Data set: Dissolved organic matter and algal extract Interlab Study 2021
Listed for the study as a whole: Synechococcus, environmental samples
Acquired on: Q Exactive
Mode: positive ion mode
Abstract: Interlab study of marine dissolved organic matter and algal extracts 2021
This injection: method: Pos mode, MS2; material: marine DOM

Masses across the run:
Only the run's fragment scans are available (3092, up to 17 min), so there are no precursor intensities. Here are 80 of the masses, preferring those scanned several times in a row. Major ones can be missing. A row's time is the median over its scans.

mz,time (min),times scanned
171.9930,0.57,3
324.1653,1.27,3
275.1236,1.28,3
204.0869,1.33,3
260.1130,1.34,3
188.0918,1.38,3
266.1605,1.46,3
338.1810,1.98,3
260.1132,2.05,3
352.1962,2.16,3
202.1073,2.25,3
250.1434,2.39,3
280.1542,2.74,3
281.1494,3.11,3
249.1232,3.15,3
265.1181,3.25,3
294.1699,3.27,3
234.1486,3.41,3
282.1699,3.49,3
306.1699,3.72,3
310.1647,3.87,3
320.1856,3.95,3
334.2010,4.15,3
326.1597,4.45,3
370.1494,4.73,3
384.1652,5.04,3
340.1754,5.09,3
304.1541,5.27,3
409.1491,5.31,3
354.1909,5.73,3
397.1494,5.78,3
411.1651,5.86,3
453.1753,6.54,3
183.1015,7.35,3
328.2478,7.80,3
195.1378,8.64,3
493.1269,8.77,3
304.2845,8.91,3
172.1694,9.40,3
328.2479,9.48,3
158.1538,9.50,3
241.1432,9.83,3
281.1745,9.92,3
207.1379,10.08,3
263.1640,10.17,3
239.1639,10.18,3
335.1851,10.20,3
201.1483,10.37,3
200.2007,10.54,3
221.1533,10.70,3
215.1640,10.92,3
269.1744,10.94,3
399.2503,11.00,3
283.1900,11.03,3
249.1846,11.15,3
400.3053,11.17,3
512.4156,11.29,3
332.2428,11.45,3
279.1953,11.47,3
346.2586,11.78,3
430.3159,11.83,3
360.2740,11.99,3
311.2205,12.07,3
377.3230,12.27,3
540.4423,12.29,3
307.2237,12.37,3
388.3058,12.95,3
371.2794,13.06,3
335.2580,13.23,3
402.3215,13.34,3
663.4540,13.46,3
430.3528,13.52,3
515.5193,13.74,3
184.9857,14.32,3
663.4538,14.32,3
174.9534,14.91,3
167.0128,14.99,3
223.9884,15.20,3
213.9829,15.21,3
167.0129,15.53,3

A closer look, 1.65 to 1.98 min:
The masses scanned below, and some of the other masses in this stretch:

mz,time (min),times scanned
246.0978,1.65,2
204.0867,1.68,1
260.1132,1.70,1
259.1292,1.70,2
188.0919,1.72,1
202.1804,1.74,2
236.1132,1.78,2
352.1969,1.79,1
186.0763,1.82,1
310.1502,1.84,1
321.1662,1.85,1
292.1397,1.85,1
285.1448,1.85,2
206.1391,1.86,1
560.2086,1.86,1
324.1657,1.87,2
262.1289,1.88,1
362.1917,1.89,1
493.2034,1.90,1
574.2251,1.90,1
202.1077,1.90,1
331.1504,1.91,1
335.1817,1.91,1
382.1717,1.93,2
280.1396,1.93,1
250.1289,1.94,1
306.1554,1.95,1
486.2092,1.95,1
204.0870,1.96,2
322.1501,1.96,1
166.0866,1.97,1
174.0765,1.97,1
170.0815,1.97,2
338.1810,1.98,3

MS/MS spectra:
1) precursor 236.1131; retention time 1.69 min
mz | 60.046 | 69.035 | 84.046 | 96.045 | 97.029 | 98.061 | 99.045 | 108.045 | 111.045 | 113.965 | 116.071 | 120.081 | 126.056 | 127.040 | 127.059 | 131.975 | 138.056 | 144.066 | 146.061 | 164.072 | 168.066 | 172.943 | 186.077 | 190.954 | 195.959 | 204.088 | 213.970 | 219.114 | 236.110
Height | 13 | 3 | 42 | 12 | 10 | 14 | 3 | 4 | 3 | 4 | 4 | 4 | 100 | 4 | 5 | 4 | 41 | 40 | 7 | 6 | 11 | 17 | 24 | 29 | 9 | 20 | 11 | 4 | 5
[M+H]+ of C9H17NO6; probably Methyl 2-acetamido-2-deoxy-glucopyranoside, COC1OC(CO)C(O)C(O)C1NC(C)=O or a near isomer. (p = 0.81).
Assigned peaks:
- 204.088 C8H14NO5+ loss of CH4O
- 186.077 C8H12NO4+
- 168.066 C8H10NO3+
- 164.072 C9H10NO2+
- 146.061 C9H8NO+
- 144.066 C6H10NO3+ loss of C3H8O3
- 138.056 C7H8NO2+
- 127.040 C6H7O3+
- 126.056 C6H8NO2+
- 116.071 C5H10NO2+
- 98.061 C5H8NO+
- 97.029 C5H5O2+
- 96.045 C5H6NO+
- 84.046 C4H6NO+
- 60.046 C2H6NO+
Structure candidates for C9H17NO6 [M+H]+, most likely first:
- Methyl 2-acetamido-2-deoxy-glucopyranoside, COC1OC(CO)C(O)C(O)C1NC(C)=O, p=29%
- COC1OC(CO)C(O)C(NC(C)=O)C1O, p=4%
- COC1OC(C(O)CO)C(O)C1NC(C)=O, p=3%
- other, p=64%

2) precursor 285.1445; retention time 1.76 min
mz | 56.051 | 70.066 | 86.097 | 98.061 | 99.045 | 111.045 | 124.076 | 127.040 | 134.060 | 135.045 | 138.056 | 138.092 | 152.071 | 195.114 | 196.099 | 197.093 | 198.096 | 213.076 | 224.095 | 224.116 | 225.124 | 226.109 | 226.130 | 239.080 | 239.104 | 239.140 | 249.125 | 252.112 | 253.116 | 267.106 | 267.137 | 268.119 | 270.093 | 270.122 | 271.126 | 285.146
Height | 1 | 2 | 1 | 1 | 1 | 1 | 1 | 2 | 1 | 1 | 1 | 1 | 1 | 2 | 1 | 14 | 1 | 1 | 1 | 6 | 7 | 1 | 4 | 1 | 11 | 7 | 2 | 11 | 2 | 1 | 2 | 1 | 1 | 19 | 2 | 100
[M+H]+ of C13H20N2O5; probably Palythene, CC=CNC1=C(OC)C(=NCC(=O)O)CC(O)(CO)C1 or a near isomer. (p = 0.74).
Assigned peaks:
- 285.146 C13H21N2O5+ (precursor)
- 270.122 C12H18N2O5+•
- 268.119 C13H18NO5+ loss of NH3
- 252.112 C12H16N2O4+•
- 249.125 C13H17N2O3+ loss of 2 H2O
- 239.140 C12H19N2O3+ loss of CH2O2
- 239.104 C11H15N2O4+ loss of C2H6O
- 226.109 C11H16NO4+ loss of C2H5NO
- 225.124 C11H17N2O3+ loss of C2H4O2
- 224.116 C11H16N2O3+•
- 213.076 C10H13O5+ loss of C3H8N2
- 197.093 C9H13N2O3+ loss of C4H8O2
- 195.114 C10H15N2O2+ loss of C3H6O3
- 152.071 C8H10NO2+
- 138.092 C8H12NO+
- 138.056 C7H8NO2+
- 135.045 C8H7O2+
- 134.060 C8H8NO+
- 127.040 C6H7O3+
- 124.076 C7H10NO+
- 111.045 C6H7O2+
- 99.045 C5H7O2+
- 98.061 C5H8NO+
- 86.097 C5H12N+
- 70.066 C4H8N+
- 56.051 C3H6N+
Structure candidates for C13H20N2O5 [M+H]+, most likely first:
- Palythene, CC=CNC1=C(OC)C(=NCC(=O)O)CC(O)(CO)C1, p=37%
- other, p=63%

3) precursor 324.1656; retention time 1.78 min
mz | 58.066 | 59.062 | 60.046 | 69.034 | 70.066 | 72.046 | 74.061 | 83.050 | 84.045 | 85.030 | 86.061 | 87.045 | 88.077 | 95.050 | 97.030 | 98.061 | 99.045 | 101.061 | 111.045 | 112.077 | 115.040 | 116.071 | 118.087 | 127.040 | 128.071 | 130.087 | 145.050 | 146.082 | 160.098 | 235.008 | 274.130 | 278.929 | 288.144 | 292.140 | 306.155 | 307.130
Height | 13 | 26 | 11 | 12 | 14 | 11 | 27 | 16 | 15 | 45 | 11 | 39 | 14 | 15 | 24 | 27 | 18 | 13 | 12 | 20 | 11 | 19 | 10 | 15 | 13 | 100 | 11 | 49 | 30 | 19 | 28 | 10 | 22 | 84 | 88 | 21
C13H26NO8+; most likely C13H25NO8 as [M+H]+. No structure assigned. A better scan would help confirm this. (p = 0.84).
Assigned peaks:
- 306.155 C13H24NO7+ loss of H2O
- 292.140 C12H22NO7+ loss of CH4O
- 274.130 C12H20NO6+
- 160.098 C7H14NO3+
- 146.082 C6H12NO3+
- 145.050 C6H9O4+
- 130.087 C6H12NO2+
- 128.071 C6H10NO2+
- 127.040 C6H7O3+
- 118.087 C5H12NO2+
- 116.071 C5H10NO2+
- 115.040 C5H7O3+
- 112.077 C6H10NO+
- 111.045 C6H7O2+
- 101.061 C5H9O2+
- 99.045 C5H7O2+
- 98.061 C5H8NO+
- 97.030 C5H5O2+
- 95.050 C6H7O+
- 88.077 C4H10NO+
- 87.045 C4H7O2+
- 86.061 C4H8NO+
- 85.030 C4H5O2+
- 84.045 C4H6NO+
- 83.050 C5H7O+
- 74.061 C3H8NO+
- 72.046 C3H6NO+
- 70.066 C4H8N+
- 69.034 C4H5O+
- 60.046 C2H6NO+

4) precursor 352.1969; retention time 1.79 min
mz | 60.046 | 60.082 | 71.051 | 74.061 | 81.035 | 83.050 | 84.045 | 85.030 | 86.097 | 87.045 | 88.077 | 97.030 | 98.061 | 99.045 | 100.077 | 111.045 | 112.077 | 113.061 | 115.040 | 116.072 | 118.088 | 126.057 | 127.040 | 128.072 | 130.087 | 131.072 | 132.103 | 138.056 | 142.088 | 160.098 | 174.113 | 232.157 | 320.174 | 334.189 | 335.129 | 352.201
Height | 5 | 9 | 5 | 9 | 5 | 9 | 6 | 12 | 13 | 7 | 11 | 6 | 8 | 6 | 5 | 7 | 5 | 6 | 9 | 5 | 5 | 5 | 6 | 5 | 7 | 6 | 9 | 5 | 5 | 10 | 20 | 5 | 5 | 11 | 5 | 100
Losses from the precursor: H2O to 334.189. Low-mass fragments fit 174.113 C8H16NO3+, 160.098 C7H14NO3+, 132.103 C6H14NO2+, 130.087 C6H12NO2+, 127.040 C6H7O3+, 115.040 C5H7O3+, 113.061 C6H9O2+, 111.045 C6H7O2+, 99.045 C5H7O2+, 98.061 C5H8NO+, 88.077 C4H10NO+, 87.045 C4H7O2+, 86.097 C5H12N+, 84.045 C4H6NO+, 83.050 C5H7O+. Possible markers: 86.097 (leucine or isoleucine immonium), 84.045 (glutamate or glutamine fragment). No formula scored well. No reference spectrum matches.

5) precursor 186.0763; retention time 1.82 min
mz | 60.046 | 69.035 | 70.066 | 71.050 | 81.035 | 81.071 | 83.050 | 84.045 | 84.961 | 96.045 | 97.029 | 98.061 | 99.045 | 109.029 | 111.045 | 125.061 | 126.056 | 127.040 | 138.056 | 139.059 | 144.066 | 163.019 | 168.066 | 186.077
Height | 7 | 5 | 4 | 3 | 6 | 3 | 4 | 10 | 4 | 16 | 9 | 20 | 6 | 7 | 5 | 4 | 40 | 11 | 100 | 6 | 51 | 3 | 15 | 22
The ion is C8H12NO4+. (p = 1.00).
Assigned peaks:
- 186.077 C8H12NO4+ (precursor)
- 168.066 C8H10NO3+ loss of H2O
- 144.066 C6H10NO3+ loss of C2H2O
- 138.056 C7H8NO2+ loss of CH4O2
- 127.040 C6H7O3+ loss of C2H5NO
- 126.056 C6H8NO2+ loss of C2H4O2
- 111.045 C6H7O2+ loss of C2H5NO2
- 109.029 C6H5O2+ loss of C2H7NO2
- 99.045 C5H7O2+ loss of C3H5NO2
- 98.061 C5H8NO+ loss of C3H4O3
- 97.029 C5H5O2+ loss of C3H7NO2
- 96.045 C5H6NO+ loss of C3H6O3
- 84.045 C4H6NO+
- 83.050 C5H7O+
- 81.035 C5H5O+
- 69.035 C4H5O+
- 60.046 C2H6NO+

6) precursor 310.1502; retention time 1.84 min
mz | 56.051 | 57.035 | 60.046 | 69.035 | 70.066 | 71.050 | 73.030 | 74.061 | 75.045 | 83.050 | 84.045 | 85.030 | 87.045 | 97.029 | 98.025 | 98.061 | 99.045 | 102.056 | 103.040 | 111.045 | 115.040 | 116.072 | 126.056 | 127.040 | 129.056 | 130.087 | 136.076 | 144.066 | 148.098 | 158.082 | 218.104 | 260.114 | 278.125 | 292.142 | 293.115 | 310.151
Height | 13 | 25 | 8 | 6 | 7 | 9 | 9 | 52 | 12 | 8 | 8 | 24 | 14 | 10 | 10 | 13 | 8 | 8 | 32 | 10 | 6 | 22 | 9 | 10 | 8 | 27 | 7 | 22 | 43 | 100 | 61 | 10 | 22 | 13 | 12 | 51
C12H24NO8+; most likely C12H23NO8 as [M+H]+. No structure assigned. (p = 0.90).
Assigned peaks:
- 310.151 C12H24NO8+ (precursor)
- 278.125 C11H20NO7+ loss of CH4O
- 260.114 C11H18NO6+
- 218.104 C9H16NO5+ loss of C3H8O3
- 158.082 C7H12NO3+
- 148.098 C6H14NO3+
- 144.066 C6H10NO3+
- 136.076 C8H10NO+
- 130.087 C6H12NO2+
- 129.056 C6H9O3+
- 127.040 C6H7O3+
- 126.056 C6H8NO2+
- 116.072 C5H10NO2+
- 115.040 C5H7O3+
- 111.045 C6H7O2+
- 103.040 C4H7O3+
- 102.056 C4H8NO2+
- 99.045 C5H7O2+
- 98.061 C5H8NO+
- 98.025 C4H4NO2+
- 97.029 C5H5O2+
- 87.045 C4H7O2+
- 85.030 C4H5O2+
- 84.045 C4H6NO+
- 83.050 C5H7O+
- 75.045 C3H7O2+
- 74.061 C3H8NO+
- 73.030 C3H5O2+
- 71.050 C4H7O+
- 70.066 C4H8N+
- 69.035 C4H5O+
- 60.046 C2H6NO+
- 57.035 C3H5O+
- 56.051 C3H6N+

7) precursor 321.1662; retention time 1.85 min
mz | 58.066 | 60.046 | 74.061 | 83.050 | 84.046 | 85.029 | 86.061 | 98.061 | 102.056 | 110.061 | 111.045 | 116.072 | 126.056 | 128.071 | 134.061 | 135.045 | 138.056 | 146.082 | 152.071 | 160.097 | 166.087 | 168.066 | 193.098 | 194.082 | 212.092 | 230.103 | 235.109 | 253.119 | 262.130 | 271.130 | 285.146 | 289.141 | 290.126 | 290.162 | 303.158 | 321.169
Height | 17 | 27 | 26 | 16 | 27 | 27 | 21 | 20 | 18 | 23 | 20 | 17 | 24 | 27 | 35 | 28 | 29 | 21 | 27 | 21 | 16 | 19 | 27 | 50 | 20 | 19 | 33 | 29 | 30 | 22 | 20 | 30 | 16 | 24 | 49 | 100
C13H25N2O7+; most likely C13H24N2O7 as [M+H]+. No structure assigned. (p = 0.92).
Assigned peaks:
- 321.169 C13H25N2O7+ (precursor)
- 290.126 C12H20NO7+ loss of CH5N
- 289.141 C12H21N2O6+ loss of CH4O
- 285.146 C13H21N2O5+ loss of 2 H2O
- 271.130 C12H19N2O5+
- 262.130 C11H20NO6+ loss of C2H5NO
- 253.119 C12H17N2O4+
- 235.109 C12H15N2O3+
- 230.103 C10H16NO5+ loss of C3H9NO2
- 212.092 C10H14NO4+
- 194.082 C10H12NO3+
- 193.098 C10H13N2O2+
- 168.066 C8H10NO3+
- 166.087 C9H12NO2+
- 160.097 C7H14NO3+
- 152.071 C8H10NO2+
- 146.082 C6H12NO3+
- 138.056 C7H8NO2+
- 135.045 C8H7O2+
- 134.061 C8H8NO+
- 128.071 C6H10NO2+
- 126.056 C6H8NO2+
- 116.072 C5H10NO2+
- 111.045 C6H7O2+
- 110.061 C6H8NO+
- 102.056 C4H8NO2+
- 98.061 C5H8NO+
- 86.061 C4H8NO+
- 85.029 C4H5O2+
- 84.046 C4H6NO+
- 83.050 C5H7O+
- 74.061 C3H8NO+
- 60.046 C2H6NO+
- 58.066 C3H8N+

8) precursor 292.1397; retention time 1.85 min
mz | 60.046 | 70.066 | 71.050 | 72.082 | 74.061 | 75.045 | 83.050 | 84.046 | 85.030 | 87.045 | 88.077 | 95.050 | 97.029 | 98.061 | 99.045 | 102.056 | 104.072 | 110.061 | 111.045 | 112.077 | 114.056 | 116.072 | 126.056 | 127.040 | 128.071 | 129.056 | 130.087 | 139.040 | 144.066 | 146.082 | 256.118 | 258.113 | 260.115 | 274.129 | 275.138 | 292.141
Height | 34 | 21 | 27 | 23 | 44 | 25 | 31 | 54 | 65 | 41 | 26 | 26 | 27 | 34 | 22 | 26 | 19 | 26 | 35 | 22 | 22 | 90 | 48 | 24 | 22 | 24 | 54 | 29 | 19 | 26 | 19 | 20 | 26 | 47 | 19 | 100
Comes out with scan 6, and together they fit one molecule, C12H23NO8, as [M+H]+ there and [M+H-H2O]+ here. The ion is then C12H22NO7+.
Assigned peaks:
- 292.141 C12H22NO7+ (precursor)
- 260.115 C11H18NO6+ loss of CH4O
- 256.118 C12H18NO5+ loss of 2 H2O
- 146.082 C6H12NO3+
- 144.066 C6H10NO3+
- 139.040 C7H7O3+
- 130.087 C6H12NO2+
- 129.056 C6H9O3+
- 128.071 C6H10NO2+
- 127.040 C6H7O3+
- 126.056 C6H8NO2+
- 116.072 C5H10NO2+
- 114.056 C5H8NO2+
- 112.077 C6H10NO+
- 111.045 C6H7O2+
- 110.061 C6H8NO+
- 104.072 C4H10NO2+
- 102.056 C4H8NO2+
- 99.045 C5H7O2+
- 98.061 C5H8NO+
- 97.029 C5H5O2+
- 95.050 C6H7O+
- 88.077 C4H10NO+
- 87.045 C4H7O2+
- 85.030 C4H5O2+
- 84.046 C4H6NO+
- 83.050 C5H7O+
- 75.045 C3H7O2+
- 74.061 C3H8NO+
- 72.082 C4H10N+
- 71.050 C4H7O+
- 70.066 C4H8N+
- 60.046 C2H6NO+

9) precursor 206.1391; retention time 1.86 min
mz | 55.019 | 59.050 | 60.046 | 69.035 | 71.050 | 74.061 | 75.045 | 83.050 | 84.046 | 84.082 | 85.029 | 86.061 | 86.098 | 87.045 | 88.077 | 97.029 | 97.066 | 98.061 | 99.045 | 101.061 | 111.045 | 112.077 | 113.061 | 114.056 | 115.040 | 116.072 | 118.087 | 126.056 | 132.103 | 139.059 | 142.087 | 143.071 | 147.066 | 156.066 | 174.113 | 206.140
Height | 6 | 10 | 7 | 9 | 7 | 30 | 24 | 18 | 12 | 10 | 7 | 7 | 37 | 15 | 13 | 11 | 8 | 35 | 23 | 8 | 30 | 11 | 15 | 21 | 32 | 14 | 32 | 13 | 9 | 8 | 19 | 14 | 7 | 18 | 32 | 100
C9H20NO4+; most likely C9H19NO4 as [M+H]+. No structure assigned. (p = 0.73).
Assigned peaks:
- 206.140 C9H20NO4+ (precursor)
- 174.113 C8H16NO3+ loss of CH4O
- 147.066 C6H11O4+ loss of C3H9N
- 143.071 C7H11O3+
- 142.087 C7H12NO2+
- 132.103 C6H14NO2+ loss of C3H6O2
- 126.056 C6H8NO2+
- 118.087 C5H12NO2+ loss of C4H8O2
- 116.072 C5H10NO2+ loss of C4H10O2
- 113.061 C6H9O2+
- 112.077 C6H10NO+
- 111.045 C6H7O2+
- 101.061 C5H9O2+
- 99.045 C5H7O2+
- 98.061 C5H8NO+
- 97.066 C6H9O+
- 97.029 C5H5O2+
- 88.077 C4H10NO+
- 87.045 C4H7O2+
- 86.098 C5H12N+
- 86.061 C4H8NO+
- 85.029 C4H5O2+
- 84.082 C5H10N+
- 84.046 C4H6NO+
- 83.050 C5H7O+
- 75.045 C3H7O2+
- 74.061 C3H8NO+
- 71.050 C4H7O+
- 69.035 C4H5O+
- 60.046 C2H6NO+
- 59.050 C3H7O+
- 55.019 C3H3O+

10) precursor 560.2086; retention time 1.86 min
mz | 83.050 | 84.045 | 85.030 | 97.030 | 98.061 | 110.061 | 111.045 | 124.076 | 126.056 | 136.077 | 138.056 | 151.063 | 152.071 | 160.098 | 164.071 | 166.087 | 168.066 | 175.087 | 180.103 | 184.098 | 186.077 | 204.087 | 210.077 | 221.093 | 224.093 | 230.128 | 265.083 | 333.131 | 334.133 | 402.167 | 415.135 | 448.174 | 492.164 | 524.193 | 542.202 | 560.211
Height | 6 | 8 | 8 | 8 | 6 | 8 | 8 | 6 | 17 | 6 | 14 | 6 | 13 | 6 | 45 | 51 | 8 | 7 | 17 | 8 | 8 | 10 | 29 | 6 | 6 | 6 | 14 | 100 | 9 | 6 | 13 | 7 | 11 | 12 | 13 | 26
Losses from the precursor: H2O to 542.202. Low-mass fragments fit 160.098 C7H14NO3+, 152.071 C8H10NO2+, 138.056 C7H8NO2+, 136.077 C8H10NO+, 126.056 C6H8NO2+, 124.076 C7H10NO+, 111.045 C6H7O2+, 110.061 C6H8NO+, 98.061 C5H8NO+, 84.045 C4H6NO+. No formula scored well. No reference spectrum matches.

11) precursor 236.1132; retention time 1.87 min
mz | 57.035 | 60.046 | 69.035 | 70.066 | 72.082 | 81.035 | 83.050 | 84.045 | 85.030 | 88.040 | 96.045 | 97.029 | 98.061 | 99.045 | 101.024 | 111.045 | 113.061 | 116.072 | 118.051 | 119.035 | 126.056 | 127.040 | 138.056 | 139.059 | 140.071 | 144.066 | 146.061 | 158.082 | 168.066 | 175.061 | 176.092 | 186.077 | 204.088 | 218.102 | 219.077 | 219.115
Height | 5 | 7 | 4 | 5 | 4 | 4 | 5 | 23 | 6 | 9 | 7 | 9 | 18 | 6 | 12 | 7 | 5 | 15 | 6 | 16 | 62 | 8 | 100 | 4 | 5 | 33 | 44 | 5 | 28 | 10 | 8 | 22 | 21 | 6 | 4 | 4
[M+H]+ of C9H17NO6; a weak lead is Methyl 2-acetamido-2-deoxy-glucopyranoside, COC1OC(CO)C(O)C(O)C1NC(C)=O or something close to it. (p = 0.55).
Assigned peaks:
- 204.088 C8H14NO5+ loss of CH4O
- 186.077 C8H12NO4+
- 176.092 C7H14NO4+ loss of C2H4O2
- 175.061 C7H11O5+ loss of C2H7NO
- 168.066 C8H10NO3+
- 158.082 C7H12NO3+ loss of C2H6O3
- 146.061 C9H8NO+
- 144.066 C6H10NO3+ loss of C3H8O3
- 140.071 C7H10NO2+
- 138.056 C7H8NO2+
- 127.040 C6H7O3+
- 126.056 C6H8NO2+
- 119.035 C4H7O4+
- 118.051 C4H8NO3+
- 116.072 C5H10NO2+
- 113.061 C6H9O2+
- 111.045 C6H7O2+
- 101.024 C4H5O3+
- 99.045 C5H7O2+
- 98.061 C5H8NO+
- 97.029 C5H5O2+
- 96.045 C5H6NO+
- 88.040 C3H6NO2+
- 85.030 C4H5O2+
- 84.045 C4H6NO+
- 83.050 C5H7O+
- 81.035 C5H5O+
- 70.066 C4H8N+
- 69.035 C4H5O+
- 60.046 C2H6NO+
- 57.035 C3H5O+

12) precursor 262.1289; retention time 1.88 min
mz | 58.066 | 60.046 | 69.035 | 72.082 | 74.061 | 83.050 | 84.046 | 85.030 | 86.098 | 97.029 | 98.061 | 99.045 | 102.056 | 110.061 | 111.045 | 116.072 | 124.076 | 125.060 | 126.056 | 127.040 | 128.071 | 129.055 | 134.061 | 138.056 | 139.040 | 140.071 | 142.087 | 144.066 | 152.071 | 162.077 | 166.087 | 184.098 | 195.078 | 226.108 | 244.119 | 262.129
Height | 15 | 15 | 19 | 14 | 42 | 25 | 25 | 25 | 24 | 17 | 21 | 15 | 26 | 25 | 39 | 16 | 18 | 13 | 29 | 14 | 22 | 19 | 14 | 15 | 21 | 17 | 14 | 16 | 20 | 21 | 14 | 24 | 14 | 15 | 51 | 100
The ion is C11H20NO6+. (p = 0.99).
Assigned peaks:
- 262.129 C11H20NO6+ (precursor)
- 244.119 C11H18NO5+ loss of H2O
- 226.108 C11H16NO4+ loss of 2 H2O
- 184.098 C9H14NO3+ loss of C2H6O3
- 166.087 C9H12NO2+
- 162.077 C6H12NO4+
- 152.071 C8H10NO2+
- 144.066 C6H10NO3+
- 142.087 C7H12NO2+
- 140.071 C7H10NO2+
- 139.040 C7H7O3+
- 138.056 C7H8NO2+
- 134.061 C8H8NO+
- 129.055 C6H9O3+
- 128.071 C6H10NO2+
- 127.040 C6H7O3+
- 126.056 C6H8NO2+
- 125.060 C7H9O2+
- 124.076 C7H10NO+
- 116.072 C5H10NO2+
- 111.045 C6H7O2+
- 110.061 C6H8NO+
- 102.056 C4H8NO2+
- 99.045 C5H7O2+
- 98.061 C5H8NO+
- 97.029 C5H5O2+
- 86.098 C5H12N+
- 85.030 C4H5O2+
- 84.046 C4H6NO+
- 83.050 C5H7O+
- 74.061 C3H8NO+
- 72.082 C4H10N+
- 69.035 C4H5O+
- 60.046 C2H6NO+

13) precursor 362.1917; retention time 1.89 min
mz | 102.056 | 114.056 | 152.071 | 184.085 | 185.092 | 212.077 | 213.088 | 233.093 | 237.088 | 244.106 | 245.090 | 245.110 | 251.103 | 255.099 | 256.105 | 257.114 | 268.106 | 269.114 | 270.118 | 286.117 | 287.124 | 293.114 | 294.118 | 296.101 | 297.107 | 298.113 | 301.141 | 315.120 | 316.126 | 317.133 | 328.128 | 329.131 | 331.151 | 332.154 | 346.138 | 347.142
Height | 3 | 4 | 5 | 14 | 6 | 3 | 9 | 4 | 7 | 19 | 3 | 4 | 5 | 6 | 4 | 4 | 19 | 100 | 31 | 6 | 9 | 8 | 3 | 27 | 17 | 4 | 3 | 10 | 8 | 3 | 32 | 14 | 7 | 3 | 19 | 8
Likely calcium adduct ion: CaC15H34N2O3S+. (p = 0.67)

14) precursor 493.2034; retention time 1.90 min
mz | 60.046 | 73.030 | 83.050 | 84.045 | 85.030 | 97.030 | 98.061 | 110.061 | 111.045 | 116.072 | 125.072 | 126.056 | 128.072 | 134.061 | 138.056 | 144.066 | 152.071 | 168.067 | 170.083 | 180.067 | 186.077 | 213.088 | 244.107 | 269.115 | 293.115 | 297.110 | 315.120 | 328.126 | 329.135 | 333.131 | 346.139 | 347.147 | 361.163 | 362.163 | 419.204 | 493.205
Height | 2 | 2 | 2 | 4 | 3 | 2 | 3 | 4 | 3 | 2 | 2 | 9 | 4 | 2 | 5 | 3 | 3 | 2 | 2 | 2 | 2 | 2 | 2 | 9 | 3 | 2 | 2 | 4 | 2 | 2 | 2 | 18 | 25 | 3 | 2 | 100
C20H33N2O12+; most likely C20H32N2O12 as [M+H]+. No structure assigned. (p = 0.90).
Assigned peaks:
- 493.205 C20H33N2O12+ (precursor)
- 419.204 C18H31N2O9+ loss of C2H2O3
- 362.163 C19H24NO6+
- 361.163 C15H25N2O8+
- 347.147 C14H23N2O8+
- 333.131 C13H21N2O8+
- 329.135 C14H21N2O7+
- 328.126 C11H22NO10+
- 315.120 C13H19N2O7+
- 297.110 C13H17N2O6+
- 269.115 C12H17N2O5+
- 213.088 C9H13N2O4+
- 186.077 C8H12NO4+
- 180.067 C9H10NO3+
- 170.083 C8H12NO3+
- 168.067 C8H10NO3+
- 152.071 C8H10NO2+
- 144.066 C6H10NO3+
- 138.056 C7H8NO2+
- 134.061 C8H8NO+
- 128.072 C6H10NO2+
- 126.056 C6H8NO2+
- 125.072 C6H9N2O+
- 116.072 C5H10NO2+
- 111.045 C6H7O2+
- 110.061 C6H8NO+
- 98.061 C5H8NO+
- 97.030 C5H5O2+
- 85.030 C4H5O2+
- 84.045 C4H6NO+
- 83.050 C5H7O+
- 73.030 C3H5O2+
- 60.046 C2H6NO+

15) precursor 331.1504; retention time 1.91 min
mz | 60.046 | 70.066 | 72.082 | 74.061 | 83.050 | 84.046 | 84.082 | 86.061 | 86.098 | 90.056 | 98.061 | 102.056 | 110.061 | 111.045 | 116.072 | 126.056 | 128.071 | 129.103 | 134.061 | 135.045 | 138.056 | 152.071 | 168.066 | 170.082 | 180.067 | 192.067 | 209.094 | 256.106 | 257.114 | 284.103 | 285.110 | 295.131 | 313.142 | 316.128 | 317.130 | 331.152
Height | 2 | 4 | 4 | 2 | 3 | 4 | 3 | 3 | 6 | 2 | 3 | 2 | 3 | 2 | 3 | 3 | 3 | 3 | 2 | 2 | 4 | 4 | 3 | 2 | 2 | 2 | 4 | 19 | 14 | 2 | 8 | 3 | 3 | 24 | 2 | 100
C14H23N2O7+; most likely C14H22N2O7 as [M+H]+. No structure assigned. (p = 0.95).
Assigned peaks:
- 331.152 C14H23N2O7+ (precursor)
- 316.128 C13H20N2O7+•
- 313.142 C14H21N2O6+ loss of H2O
- 295.131 C14H19N2O5+ loss of 2 H2O
- 285.110 C12H17N2O6+ loss of C2H6O
- 257.114 C11H17N2O5+ loss of C3H6O2
- 256.106 C11H16N2O5+•
- 209.094 C10H13N2O3+
- 180.067 C9H10NO3+
- 170.082 C8H12NO3+
- 168.066 C8H10NO3+
- 152.071 C8H10NO2+
- 138.056 C7H8NO2+
- 135.045 C8H7O2+
- 134.061 C8H8NO+
- 129.103 C6H13N2O+
- 128.071 C6H10NO2+
- 126.056 C6H8NO2+
- 116.072 C5H10NO2+
- 111.045 C6H7O2+
- 110.061 C6H8NO+
- 102.056 C4H8NO2+
- 98.061 C5H8NO+
- 90.056 C3H8NO2+
- 86.098 C5H12N+
- 86.061 C4H8NO+
- 84.082 C5H10N+
- 84.046 C4H6NO+
- 83.050 C5H7O+
- 74.061 C3H8NO+
- 72.082 C4H10N+
- 70.066 C4H8N+
- 60.046 C2H6NO+

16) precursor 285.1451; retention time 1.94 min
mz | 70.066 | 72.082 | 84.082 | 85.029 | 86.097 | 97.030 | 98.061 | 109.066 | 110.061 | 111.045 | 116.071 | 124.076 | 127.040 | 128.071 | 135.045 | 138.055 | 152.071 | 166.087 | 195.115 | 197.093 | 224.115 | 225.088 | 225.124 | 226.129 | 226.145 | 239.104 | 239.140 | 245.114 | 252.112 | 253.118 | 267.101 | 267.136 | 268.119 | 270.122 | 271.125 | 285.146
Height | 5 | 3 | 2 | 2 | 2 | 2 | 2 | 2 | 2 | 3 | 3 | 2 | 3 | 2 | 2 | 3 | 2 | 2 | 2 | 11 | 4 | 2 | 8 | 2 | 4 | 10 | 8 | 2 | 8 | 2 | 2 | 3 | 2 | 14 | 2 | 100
C13H21N2O5+; most likely C13H20N2O5 as [M+H]+. No structure assigned. (p = 0.72).
Assigned peaks:
- 285.146 C13H21N2O5+ (precursor)
- 270.122 C12H18N2O5+•
- 268.119 C13H18NO5+ loss of NH3
- 267.136 C13H19N2O4+ loss of H2O
- 252.112 C12H16N2O4+•
- 245.114 C10H17N2O5+ loss of C3H4
- 239.140 C12H19N2O3+ loss of CH2O2
- 239.104 C11H15N2O4+ loss of C2H6O
- 226.145 C12H20NO3+ loss of CHNO2
- 225.124 C11H17N2O3+ loss of C2H4O2
- 225.088 C10H13N2O4+ loss of C3H8O
- 197.093 C9H13N2O3+ loss of C4H8O2
- 195.115 C10H15N2O2+ loss of C3H6O3
- 166.087 C9H12NO2+
- 152.071 C8H10NO2+
- 138.055 C7H8NO2+
- 135.045 C8H7O2+
- 128.071 C6H10NO2+
- 127.040 C6H7O3+
- 124.076 C7H10NO+
- 116.071 C5H10NO2+
- 111.045 C6H7O2+
- 110.061 C6H8NO+
- 109.066 C7H9O+
- 98.061 C5H8NO+
- 97.030 C5H5O2+
- 86.097 C5H12N+
- 85.029 C4H5O2+
- 84.082 C5H10N+
- 72.082 C4H10N+
- 70.066 C4H8N+

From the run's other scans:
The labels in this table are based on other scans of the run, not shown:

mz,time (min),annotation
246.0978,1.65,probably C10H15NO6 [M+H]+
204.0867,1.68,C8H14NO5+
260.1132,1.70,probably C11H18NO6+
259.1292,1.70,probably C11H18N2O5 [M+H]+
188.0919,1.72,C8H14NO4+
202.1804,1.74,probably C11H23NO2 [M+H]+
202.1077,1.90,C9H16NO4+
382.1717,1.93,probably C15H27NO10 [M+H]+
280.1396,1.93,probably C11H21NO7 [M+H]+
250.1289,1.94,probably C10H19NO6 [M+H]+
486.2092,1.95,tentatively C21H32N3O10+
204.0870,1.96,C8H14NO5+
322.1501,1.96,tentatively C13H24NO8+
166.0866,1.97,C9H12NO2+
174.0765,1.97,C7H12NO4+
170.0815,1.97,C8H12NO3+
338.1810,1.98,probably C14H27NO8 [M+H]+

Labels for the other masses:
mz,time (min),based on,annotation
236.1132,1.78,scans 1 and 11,"likely Methyl 2-acetamido-2-deoxy-glucopyranoside or an isomer, C9H17NO6 [M+H]+"
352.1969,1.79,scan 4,unknown
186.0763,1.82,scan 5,C8H12NO4+
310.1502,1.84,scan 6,probably C12H23NO8 [M+H]+
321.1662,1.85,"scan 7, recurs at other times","probably C13H24N2O7 [M+H]+ (perhaps background, or a peak's tail)"
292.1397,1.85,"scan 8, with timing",probably [M+H-H2O]+ of the molecule that gives 310.1502 (C12H23NO8)
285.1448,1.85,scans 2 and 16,"likely Palythene or an isomer, C13H20N2O5 [M+H]+"
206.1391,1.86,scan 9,probably C9H19NO4 [M+H]+
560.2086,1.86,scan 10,unknown
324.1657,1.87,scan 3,probably C13H25NO8 [M+H]+
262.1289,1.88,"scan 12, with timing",probably [M+H-H2O]+ of the molecule that gives 280.1396 (C11H21NO7)
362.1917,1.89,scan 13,probably a calcium adduct ion
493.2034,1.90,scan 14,probably C20H32N2O12 [M+H]+
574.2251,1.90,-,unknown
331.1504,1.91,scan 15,probably C14H22N2O7 [M+H]+
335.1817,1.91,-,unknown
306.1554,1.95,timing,probably [M+H-H2O]+ of the molecule that gives 324.1657 (C13H25NO8)

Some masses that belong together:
- At 1.84 min, 2 masses probably come from one molecule, C12H23NO8: 310.1502 [M+H]+ and 292.1397 [M+H-H2O]+.
- At 1.87 min, 2 masses probably come from one molecule, C13H25NO8: 324.1657 [M+H]+ and 306.1554 [M+H-H2O]+.
- At 1.93 min, 2 masses probably come from one molecule, C11H21NO7: 280.1396 [M+H]+ and 262.1289 [M+H-H2O]+.